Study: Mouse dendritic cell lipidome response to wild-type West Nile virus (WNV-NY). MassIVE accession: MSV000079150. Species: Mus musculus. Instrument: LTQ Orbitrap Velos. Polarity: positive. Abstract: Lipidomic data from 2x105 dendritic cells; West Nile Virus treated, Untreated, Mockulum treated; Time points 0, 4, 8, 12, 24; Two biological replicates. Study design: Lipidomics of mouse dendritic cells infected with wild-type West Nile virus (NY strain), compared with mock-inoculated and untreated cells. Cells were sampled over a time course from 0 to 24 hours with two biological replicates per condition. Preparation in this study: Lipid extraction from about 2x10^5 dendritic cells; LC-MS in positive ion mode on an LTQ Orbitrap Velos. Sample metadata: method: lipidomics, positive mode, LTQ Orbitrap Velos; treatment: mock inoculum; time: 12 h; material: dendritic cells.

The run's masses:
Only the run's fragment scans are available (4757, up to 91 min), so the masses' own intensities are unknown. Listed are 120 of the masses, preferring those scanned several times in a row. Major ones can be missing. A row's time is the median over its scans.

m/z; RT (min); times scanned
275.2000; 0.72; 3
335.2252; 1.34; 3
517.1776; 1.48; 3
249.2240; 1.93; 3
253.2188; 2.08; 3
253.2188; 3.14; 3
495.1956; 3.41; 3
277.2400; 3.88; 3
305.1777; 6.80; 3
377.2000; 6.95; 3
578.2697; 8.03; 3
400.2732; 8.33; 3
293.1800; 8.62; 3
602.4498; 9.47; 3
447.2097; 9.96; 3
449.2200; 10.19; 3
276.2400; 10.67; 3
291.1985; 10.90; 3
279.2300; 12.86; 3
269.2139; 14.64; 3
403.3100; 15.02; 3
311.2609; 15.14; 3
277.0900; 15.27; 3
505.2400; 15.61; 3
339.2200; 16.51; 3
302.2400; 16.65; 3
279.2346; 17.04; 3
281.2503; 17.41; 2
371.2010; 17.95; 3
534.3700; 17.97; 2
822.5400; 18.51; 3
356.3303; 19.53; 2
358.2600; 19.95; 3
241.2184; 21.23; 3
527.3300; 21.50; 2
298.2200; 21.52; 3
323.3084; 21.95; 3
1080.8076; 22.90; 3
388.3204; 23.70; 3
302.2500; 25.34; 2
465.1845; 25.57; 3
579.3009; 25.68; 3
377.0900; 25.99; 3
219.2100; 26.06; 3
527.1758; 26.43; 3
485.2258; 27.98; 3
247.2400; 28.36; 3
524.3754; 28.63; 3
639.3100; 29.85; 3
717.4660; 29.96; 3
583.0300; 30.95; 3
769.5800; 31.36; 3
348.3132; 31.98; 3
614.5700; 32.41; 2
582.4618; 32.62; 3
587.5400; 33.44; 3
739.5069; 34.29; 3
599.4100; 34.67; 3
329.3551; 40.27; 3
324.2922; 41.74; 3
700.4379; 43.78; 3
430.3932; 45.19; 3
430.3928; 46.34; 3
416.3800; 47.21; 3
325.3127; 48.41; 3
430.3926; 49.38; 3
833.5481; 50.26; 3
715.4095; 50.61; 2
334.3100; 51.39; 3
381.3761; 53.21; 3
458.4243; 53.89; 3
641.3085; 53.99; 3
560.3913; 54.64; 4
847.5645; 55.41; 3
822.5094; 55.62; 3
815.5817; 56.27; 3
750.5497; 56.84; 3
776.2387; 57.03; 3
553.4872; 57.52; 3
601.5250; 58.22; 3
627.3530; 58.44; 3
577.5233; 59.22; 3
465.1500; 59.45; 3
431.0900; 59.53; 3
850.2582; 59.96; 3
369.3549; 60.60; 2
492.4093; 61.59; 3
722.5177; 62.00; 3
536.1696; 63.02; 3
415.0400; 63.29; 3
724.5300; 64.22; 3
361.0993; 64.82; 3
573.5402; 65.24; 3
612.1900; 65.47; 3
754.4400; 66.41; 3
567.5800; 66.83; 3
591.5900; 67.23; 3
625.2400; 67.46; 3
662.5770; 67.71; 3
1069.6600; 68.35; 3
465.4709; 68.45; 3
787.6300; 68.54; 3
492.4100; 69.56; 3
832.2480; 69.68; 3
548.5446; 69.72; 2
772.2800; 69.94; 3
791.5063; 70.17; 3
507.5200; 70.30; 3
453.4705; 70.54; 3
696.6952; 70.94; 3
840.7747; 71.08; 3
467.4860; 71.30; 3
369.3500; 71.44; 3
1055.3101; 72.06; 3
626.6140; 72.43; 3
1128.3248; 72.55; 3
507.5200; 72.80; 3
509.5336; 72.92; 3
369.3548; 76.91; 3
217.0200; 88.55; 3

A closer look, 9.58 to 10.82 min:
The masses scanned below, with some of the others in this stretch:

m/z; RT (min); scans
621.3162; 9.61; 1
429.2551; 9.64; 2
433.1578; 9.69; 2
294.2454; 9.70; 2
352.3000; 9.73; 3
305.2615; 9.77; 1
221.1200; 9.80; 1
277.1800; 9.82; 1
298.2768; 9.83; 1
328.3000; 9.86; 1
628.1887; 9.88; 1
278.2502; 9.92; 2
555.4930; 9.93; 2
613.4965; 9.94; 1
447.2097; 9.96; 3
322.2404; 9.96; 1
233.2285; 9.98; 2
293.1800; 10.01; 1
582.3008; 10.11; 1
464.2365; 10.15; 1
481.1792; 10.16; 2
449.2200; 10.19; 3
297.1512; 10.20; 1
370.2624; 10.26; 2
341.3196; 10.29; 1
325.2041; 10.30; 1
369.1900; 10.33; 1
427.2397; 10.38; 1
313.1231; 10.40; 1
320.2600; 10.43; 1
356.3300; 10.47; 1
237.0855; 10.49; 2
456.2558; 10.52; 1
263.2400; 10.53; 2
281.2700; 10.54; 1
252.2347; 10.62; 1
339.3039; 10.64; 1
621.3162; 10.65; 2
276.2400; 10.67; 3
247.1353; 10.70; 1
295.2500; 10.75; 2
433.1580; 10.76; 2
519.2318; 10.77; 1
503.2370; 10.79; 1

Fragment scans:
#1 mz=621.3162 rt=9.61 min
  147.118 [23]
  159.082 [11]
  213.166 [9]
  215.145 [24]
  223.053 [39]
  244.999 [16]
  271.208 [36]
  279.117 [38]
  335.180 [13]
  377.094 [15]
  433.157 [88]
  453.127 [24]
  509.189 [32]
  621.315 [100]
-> Ion C33H51O7P2+, likely [M+H]+ of C33H50O7P2; structure open. (p = 0.95). Likely class: Benzene and substituted derivatives.
Assigned peaks: 147.118 = C11H15+ | 159.082 = C11H11O+ | 213.166 = C16H21+ | 215.145 = C15H19O+ | 223.053 = C11H12O3P+ | 244.999 = C5H11O7P2+ | 271.208 = C19H27O+ | 279.117 = C15H20O3P+ | 335.180 = C19H28O3P+ | 377.094 = C15H23O7P2+ | 433.157 = C19H31O7P2+ | 453.127 = C21H27O7P2+ | 509.189 = C25H35O7P2+ | 621.315 = precursor

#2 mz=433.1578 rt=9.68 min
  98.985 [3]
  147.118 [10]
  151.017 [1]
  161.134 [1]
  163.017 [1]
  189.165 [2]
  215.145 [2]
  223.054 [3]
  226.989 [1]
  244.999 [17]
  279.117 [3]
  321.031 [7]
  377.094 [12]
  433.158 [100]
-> Mass differences fit C4H8 to 377.094. Small ions: 161.134 C12H17+, 147.118 C11H15+. Tentative formulas, best first: C19H31O7P2+, score 0.44; C24H27NaO4P+, score 0.12.

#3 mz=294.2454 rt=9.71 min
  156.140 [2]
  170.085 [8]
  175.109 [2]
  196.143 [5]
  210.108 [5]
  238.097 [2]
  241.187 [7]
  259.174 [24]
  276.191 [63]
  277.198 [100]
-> Composition C18H32NO2+; not identified further. This scan alone may not settle the call. Some main peaks are unassigned, so the spectrum may be mixed.

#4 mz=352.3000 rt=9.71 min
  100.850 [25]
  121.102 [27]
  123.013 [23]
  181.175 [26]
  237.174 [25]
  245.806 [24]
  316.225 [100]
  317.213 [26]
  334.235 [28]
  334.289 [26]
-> Mass differences fit H2O to 334.289. Small ions: 121.102 C9H13+.

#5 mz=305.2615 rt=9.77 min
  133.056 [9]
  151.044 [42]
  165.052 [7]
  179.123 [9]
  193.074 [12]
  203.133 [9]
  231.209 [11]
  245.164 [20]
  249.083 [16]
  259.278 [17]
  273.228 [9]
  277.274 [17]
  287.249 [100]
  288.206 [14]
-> Ion C19H33N2O+, likely [M+H]+ of C19H32N2O; structure open.

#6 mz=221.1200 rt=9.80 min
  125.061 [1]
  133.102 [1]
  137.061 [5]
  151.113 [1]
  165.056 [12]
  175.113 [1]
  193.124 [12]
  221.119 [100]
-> Ion C13H17O3+, likely [M+H]+ of C13H16O3; structure open. (p = 0.95).
Assigned peaks: 125.061 = C7H9O2+ (C6H8O lost) | 133.102 = C10H13+ (C3H4O3 lost) | 137.061 = C8H9O2+ (C5H8O lost) | 151.113 = C10H15O+ (C3H2O2 lost) | 165.056 = C9H9O3+ (C4H8 lost) | 175.113 = C12H15O+ (CH2O2 lost) | 193.124 = C12H17O2+ (CO lost) | 221.119 = precursor
Candidates for C13H16O3 [M+H]+, with the chance of each: 8-methoxy-2,2-dimethyl-3,4-dihydrochromene-6-carbaldehyde, COc1cc(C=O)cc2c1OC(C)(C)CC2 (11%) | 7-methoxy-2,2-dimethyl-3,4-dihydrochromene-6-carbaldehyde, COc1cc2c(cc1C=O)CCC(C)(C)O2 (4%) | 2-hydroxy-4-methoxy-5-(2-methylbut-3-en-2-yl)benzaldehyde, C=CC(C)(C)c1cc(C=O)c(O)cc1OC (3%) | not listed (82%)

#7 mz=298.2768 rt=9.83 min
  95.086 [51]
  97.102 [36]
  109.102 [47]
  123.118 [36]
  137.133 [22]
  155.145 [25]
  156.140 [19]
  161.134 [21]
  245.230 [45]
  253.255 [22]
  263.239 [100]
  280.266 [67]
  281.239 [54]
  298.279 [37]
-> Composition C18H36NO2+; not identified further. (p = 1.00).
Assigned peaks: 95.086 = C7H11+ | 97.102 = C7H13+ | 109.102 = C8H13+ | 123.118 = C9H15+ | 137.133 = C10H17+ | 155.145 = C10H19O+ | 156.140 = C9H18NO+ | 161.134 = C12H17+ | 253.255 = C17H33O+ (CH3NO lost) | 263.239 = C18H31O+ (H2O + NH3 lost) | 280.266 = C18H34NO+ (H2O lost) | 298.279 = precursor

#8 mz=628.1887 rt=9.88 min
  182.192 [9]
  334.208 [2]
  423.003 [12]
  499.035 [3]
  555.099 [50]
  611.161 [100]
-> Mass differences fit NH3 to 611.161. Tentative formulas, best first: C22H34N3O18+, score 0.72. If C22H34N3O18+: peaks explained: 611.161 C22H31N2O18+, 555.099 C18H23N2O18+, 423.003 C8H11N2O18+, 182.192 C12H24N+.

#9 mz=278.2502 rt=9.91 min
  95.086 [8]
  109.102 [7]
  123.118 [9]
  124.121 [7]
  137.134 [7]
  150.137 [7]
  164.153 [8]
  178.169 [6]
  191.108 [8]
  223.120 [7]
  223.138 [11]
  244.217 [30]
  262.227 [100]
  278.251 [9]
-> Composition C18H32NO+; not identified further. This scan alone may not settle the call.

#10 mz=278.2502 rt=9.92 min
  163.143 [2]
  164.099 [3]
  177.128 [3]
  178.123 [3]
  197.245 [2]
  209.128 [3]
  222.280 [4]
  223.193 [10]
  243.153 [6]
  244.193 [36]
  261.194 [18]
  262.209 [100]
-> Composition C18H32NO+; not identified further. This scan alone may not settle the call. Some main peaks are unassigned, so the spectrum may be mixed.

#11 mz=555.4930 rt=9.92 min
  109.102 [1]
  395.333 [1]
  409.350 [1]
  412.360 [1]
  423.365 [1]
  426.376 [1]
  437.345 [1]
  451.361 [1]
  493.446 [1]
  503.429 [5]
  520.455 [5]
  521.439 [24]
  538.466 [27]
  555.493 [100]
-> Ion formula probably C36H63N2O2+. Another ion of the same compound would help confirm this. (p = 0.64).
Assigned peaks: 409.350 = C29H45O+ | 423.365 = C30H47O+ | 520.455 = C36H58NO+ (H2O + NH3 lost) | 538.466 = C36H60NO2+ (NH3 lost) | 555.493 = precursor

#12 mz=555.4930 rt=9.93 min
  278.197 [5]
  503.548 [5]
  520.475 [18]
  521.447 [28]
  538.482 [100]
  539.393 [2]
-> Ion formula probably C36H63N2O2+. Another ion of the same compound would help confirm this.

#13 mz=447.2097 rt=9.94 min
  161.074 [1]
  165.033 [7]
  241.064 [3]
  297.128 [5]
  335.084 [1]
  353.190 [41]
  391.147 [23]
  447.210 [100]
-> Mass differences fit C4H8 to 391.147. Tentative formulas, best first: C21H37O6P2+, score 0.42.

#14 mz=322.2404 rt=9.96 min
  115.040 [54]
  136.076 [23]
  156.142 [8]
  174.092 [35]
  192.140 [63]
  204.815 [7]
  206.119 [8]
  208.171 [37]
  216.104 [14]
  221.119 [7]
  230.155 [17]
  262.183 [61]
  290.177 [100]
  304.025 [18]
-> Ion formula probably C19H32NO3+. This scan alone may not settle the call. (p = 0.68).
Assigned peaks: 115.040 = C5H7O3+ | 136.076 = C8H10NO+ | 174.092 = C11H12NO+ | 192.140 = C12H18NO+ | 206.119 = C12H16NO2+ | 208.171 = C13H22NO+ | 221.119 = C13H17O3+ | 262.183 = C16H24NO2+ (C3H8O lost)

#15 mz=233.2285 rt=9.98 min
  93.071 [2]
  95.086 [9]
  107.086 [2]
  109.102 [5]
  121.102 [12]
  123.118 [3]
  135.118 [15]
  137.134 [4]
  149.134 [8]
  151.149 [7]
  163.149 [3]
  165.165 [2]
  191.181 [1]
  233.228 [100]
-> Composition C17H29+; not identified further. (p = 1.00).
Assigned peaks: 93.071 = C7H9+ | 95.086 = C7H11+ | 107.086 = C8H11+ | 109.102 = C8H13+ | 121.102 = C9H13+ | 123.118 = C9H15+ | 135.118 = C10H15+ (C7H14 lost) | 137.134 = C10H17+ (C7H12 lost) | 149.134 = C11H17+ (C6H12 lost) | 151.149 = C11H19+ (C6H10 lost) | 163.149 = C12H19+ (C5H10 lost) | 165.165 = C12H21+ (C5H8 lost) | 191.181 = C14H23+ (C3H6 lost) | 233.228 = precursor

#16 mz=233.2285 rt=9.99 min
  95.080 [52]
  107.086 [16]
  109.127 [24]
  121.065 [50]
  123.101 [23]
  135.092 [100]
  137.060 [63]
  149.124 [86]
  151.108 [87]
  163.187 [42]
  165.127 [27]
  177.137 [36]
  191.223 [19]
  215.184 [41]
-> Composition C17H29+; not identified further. This scan alone may not settle the call. Some main peaks are unassigned, so the spectrum may be mixed.

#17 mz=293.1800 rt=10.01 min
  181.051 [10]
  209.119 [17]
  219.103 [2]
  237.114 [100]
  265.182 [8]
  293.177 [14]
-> Ion formula probably C17H25O4+. (p = 0.77).
Assigned peaks: 181.051 = C9H9O4+ | 209.119 = C12H17O3+ (C5H8O lost) | 237.114 = C13H17O4+ (C4H8 lost) | 265.182 = C16H25O3+ (CO lost) | 293.177 = precursor

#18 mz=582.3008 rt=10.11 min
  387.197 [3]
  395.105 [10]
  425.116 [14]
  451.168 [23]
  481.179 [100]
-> Not annotated.

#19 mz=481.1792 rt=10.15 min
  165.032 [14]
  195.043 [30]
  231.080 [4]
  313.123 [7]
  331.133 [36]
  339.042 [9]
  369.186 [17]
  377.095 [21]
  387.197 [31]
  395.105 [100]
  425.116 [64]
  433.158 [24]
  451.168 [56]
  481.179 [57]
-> Mass differences fit CH2O to 451.168, C4H8 to 425.116. Tentative formulas, best first: C20H35O9P2+, score 0.28.

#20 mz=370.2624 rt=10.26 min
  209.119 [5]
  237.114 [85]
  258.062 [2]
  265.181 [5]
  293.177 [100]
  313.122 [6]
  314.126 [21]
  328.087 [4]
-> Ion formula probably C20H36NO5+. The call may need more than this one scan. Some main peaks are unassigned, so the spectrum may be mixed.

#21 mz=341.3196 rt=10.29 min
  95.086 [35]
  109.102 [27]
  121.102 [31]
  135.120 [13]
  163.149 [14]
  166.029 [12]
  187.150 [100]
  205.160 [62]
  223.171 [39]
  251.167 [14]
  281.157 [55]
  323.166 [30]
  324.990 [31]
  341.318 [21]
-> Small ions: 163.149 C12H19+, 121.102 C9H13+, 109.102 C8H13+, 95.086 C7H11+.

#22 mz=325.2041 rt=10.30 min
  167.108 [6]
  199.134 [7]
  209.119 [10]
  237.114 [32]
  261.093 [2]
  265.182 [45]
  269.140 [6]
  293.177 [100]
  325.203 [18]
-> Composition C18H29O5+; not identified further. (p = 1.00).
Assigned peaks: 167.108 = C10H15O2+ | 199.134 = C11H19O3+ | 209.119 = C12H17O3+ | 237.114 = C13H17O4+ (C5H12O lost) | 265.182 = C16H25O3+ (C2H4O2 lost) | 269.140 = C14H21O5+ (C4H8 lost) | 293.177 = C17H25O4+ (CH4O lost) | 325.203 = precursor

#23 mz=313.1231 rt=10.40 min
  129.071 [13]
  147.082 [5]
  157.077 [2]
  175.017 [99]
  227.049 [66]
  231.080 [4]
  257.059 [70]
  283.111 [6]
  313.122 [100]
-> Mass differences fit C4H8 to 257.059. Tentative formulas, best first: C15H22O5P+, score 0.50; C16H22ClO4+, score 0.09. The first would be C15H21O5P as [M+H]+. If C15H22O5P+: fragment formulas: 283.111 C14H20O4P+, 257.059 C11H14O5P+, 227.049 C10H12O4P+, 175.017 C6H8O4P+, 147.082 C10H11O+, 129.071 C10H9+.

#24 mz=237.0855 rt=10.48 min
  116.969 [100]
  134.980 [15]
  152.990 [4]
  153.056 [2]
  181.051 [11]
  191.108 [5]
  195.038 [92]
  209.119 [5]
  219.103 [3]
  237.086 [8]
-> Likely calcium adduct ion: CaC8H21O3S+. (p = 0.93)

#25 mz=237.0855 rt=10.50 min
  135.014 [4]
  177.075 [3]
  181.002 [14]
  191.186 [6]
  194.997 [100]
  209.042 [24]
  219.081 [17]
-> Likely calcium adduct ion: CaC8H21O3S+. This scan alone may not settle the call. (p = 0.91)

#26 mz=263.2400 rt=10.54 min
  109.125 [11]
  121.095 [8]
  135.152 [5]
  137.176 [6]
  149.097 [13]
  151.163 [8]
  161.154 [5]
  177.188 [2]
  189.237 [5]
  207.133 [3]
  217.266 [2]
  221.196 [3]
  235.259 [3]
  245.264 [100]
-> Composition C18H31O+; not identified further. This scan alone may not settle the call. Some main peaks are unassigned, so the spectrum may be mixed.

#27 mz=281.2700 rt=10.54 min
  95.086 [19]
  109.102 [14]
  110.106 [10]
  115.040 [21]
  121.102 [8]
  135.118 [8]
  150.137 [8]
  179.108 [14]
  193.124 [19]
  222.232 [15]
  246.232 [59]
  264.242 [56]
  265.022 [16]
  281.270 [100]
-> Mass differences fit NH3 to 264.242, H2O + NH3 to 246.232.

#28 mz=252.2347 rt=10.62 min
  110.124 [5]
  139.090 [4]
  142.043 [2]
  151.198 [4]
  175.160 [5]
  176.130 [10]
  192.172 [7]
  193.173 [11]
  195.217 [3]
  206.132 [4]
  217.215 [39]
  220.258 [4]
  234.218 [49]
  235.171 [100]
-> Ion formula probably C16H30NO+. Another ion of the same compound would help confirm this. Some main peaks are unassigned, so the spectrum may be mixed.

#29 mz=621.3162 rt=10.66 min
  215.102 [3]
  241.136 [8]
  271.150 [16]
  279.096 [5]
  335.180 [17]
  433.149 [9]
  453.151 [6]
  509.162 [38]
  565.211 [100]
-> Composition C33H51O7P2+; not identified further. This scan alone may not settle the call. Some main peaks are unassigned, so the spectrum may be mixed.

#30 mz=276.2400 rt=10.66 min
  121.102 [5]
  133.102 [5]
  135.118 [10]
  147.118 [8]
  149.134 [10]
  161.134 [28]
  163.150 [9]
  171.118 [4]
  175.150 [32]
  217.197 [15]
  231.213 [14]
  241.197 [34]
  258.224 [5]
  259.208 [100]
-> No confident match or formula.

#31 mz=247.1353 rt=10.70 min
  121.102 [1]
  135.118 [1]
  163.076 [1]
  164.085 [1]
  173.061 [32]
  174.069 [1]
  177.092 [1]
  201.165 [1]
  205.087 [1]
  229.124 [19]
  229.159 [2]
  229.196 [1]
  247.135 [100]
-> Ion C15H19O3+, likely [M+H]+ of C15H18O3; structure open. (p = 0.71).
Assigned peaks: 173.061 = C11H9O2+ (C4H10O lost) | 177.092 = C11H13O2+ (C4H6O lost) | 205.087 = C12H13O3+ (C3H6 lost) | 229.124 = C15H17O2+ (H2O lost) | 247.135 = precursor

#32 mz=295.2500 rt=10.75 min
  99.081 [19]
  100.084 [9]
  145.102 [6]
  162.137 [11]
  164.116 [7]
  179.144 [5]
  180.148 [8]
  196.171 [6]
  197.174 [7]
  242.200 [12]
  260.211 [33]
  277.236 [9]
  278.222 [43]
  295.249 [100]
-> Tentative formulas, best first: C14H32N4NaO+, score 0.20.

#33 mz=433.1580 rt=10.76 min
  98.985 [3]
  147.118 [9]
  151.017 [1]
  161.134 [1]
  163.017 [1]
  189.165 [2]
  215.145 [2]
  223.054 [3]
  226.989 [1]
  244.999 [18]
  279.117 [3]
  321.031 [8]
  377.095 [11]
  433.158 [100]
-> Mass differences fit C4H8 to 377.095. Small ions: 161.134 C12H17+, 147.118 C11H15+. Tentative formulas, best first: C19H31O7P2+, score 0.42; C24H27NaO4P+, score 0.10.

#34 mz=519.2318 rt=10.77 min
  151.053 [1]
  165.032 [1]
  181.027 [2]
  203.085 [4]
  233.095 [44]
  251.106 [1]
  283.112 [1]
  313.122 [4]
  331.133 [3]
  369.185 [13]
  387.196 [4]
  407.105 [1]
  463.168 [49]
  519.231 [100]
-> Mass differences fit C4H8 to 463.168. Tentative formulas, best first: C24H41O8P2+, score 0.39.

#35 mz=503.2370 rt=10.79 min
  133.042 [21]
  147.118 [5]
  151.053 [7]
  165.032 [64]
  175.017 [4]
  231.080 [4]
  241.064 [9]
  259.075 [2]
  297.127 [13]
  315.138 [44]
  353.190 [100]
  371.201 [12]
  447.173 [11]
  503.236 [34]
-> Mass differences fit C4H8 to 447.173. Tentative formulas, best first: C24H41O7P2+, score 0.84. The first would be C24H40O7P2 as [M+H]+. If C24H41O7P2+: assigned ions: 447.173 C20H33O7P2+, 353.190 C19H30O4P+, 297.127 C15H22O4P+, 241.064 C11H14O4P+, 175.017 C6H8O4P+, 165.032 C5H10O4P+, 151.053 C5H12O3P+, 147.118 C11H15+.

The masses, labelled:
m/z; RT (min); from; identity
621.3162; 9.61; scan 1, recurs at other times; probably C33H50O7P2 [M+H]+ (perhaps background, or a peak's tail)
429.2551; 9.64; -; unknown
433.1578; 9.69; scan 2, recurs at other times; unknown (perhaps background, or a peak's tail)
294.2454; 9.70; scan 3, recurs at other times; probably C18H32NO2+ (the spectrum may be mixed) (perhaps background, or a peak's tail)
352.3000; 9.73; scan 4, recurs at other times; unknown (perhaps background, or a peak's tail)
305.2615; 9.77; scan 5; probably C19H32N2O [M+H]+
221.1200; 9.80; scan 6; probably C13H16O3 [M+H]+
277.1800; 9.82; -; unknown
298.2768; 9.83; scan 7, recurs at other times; C18H36NO2+ (perhaps background, or a peak's tail)
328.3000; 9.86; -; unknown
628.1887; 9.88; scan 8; unknown
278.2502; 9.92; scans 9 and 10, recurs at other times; probably C18H32NO+ (perhaps background, or a peak's tail)
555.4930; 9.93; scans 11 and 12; tentatively C36H63N2O2+
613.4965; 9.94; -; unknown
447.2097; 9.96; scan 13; unknown
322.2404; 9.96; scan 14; tentatively C19H32NO3+
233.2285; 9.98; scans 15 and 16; C17H29+
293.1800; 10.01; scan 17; tentatively C17H25O4+
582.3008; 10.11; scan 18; unknown
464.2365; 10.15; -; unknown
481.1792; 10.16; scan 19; unknown
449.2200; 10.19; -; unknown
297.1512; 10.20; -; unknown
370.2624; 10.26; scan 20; tentatively C20H36NO5+ (the spectrum may be mixed)
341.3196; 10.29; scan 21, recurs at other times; unknown (perhaps background, or a peak's tail)
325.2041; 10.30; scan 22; C18H29O5+
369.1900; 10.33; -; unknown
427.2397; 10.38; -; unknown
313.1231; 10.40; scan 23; unknown
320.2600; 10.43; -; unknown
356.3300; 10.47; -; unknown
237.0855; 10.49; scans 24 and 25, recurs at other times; probably a calcium adduct ion (perhaps background, or a peak's tail)
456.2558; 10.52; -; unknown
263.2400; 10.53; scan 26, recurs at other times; probably C18H31O+ (the spectrum may be mixed) (perhaps background, or a peak's tail)
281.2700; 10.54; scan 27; unknown
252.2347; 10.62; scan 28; tentatively C16H30NO+ (the spectrum may be mixed)
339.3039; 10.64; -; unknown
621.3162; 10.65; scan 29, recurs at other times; probably C33H51O7P2+ (the spectrum may be mixed) (perhaps background, or a peak's tail)
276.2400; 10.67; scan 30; unknown
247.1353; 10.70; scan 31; probably C15H18O3 [M+H]+
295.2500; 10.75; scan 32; unknown
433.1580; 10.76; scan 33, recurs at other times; unknown (perhaps background, or a peak's tail)
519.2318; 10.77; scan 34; unknown
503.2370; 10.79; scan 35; unknown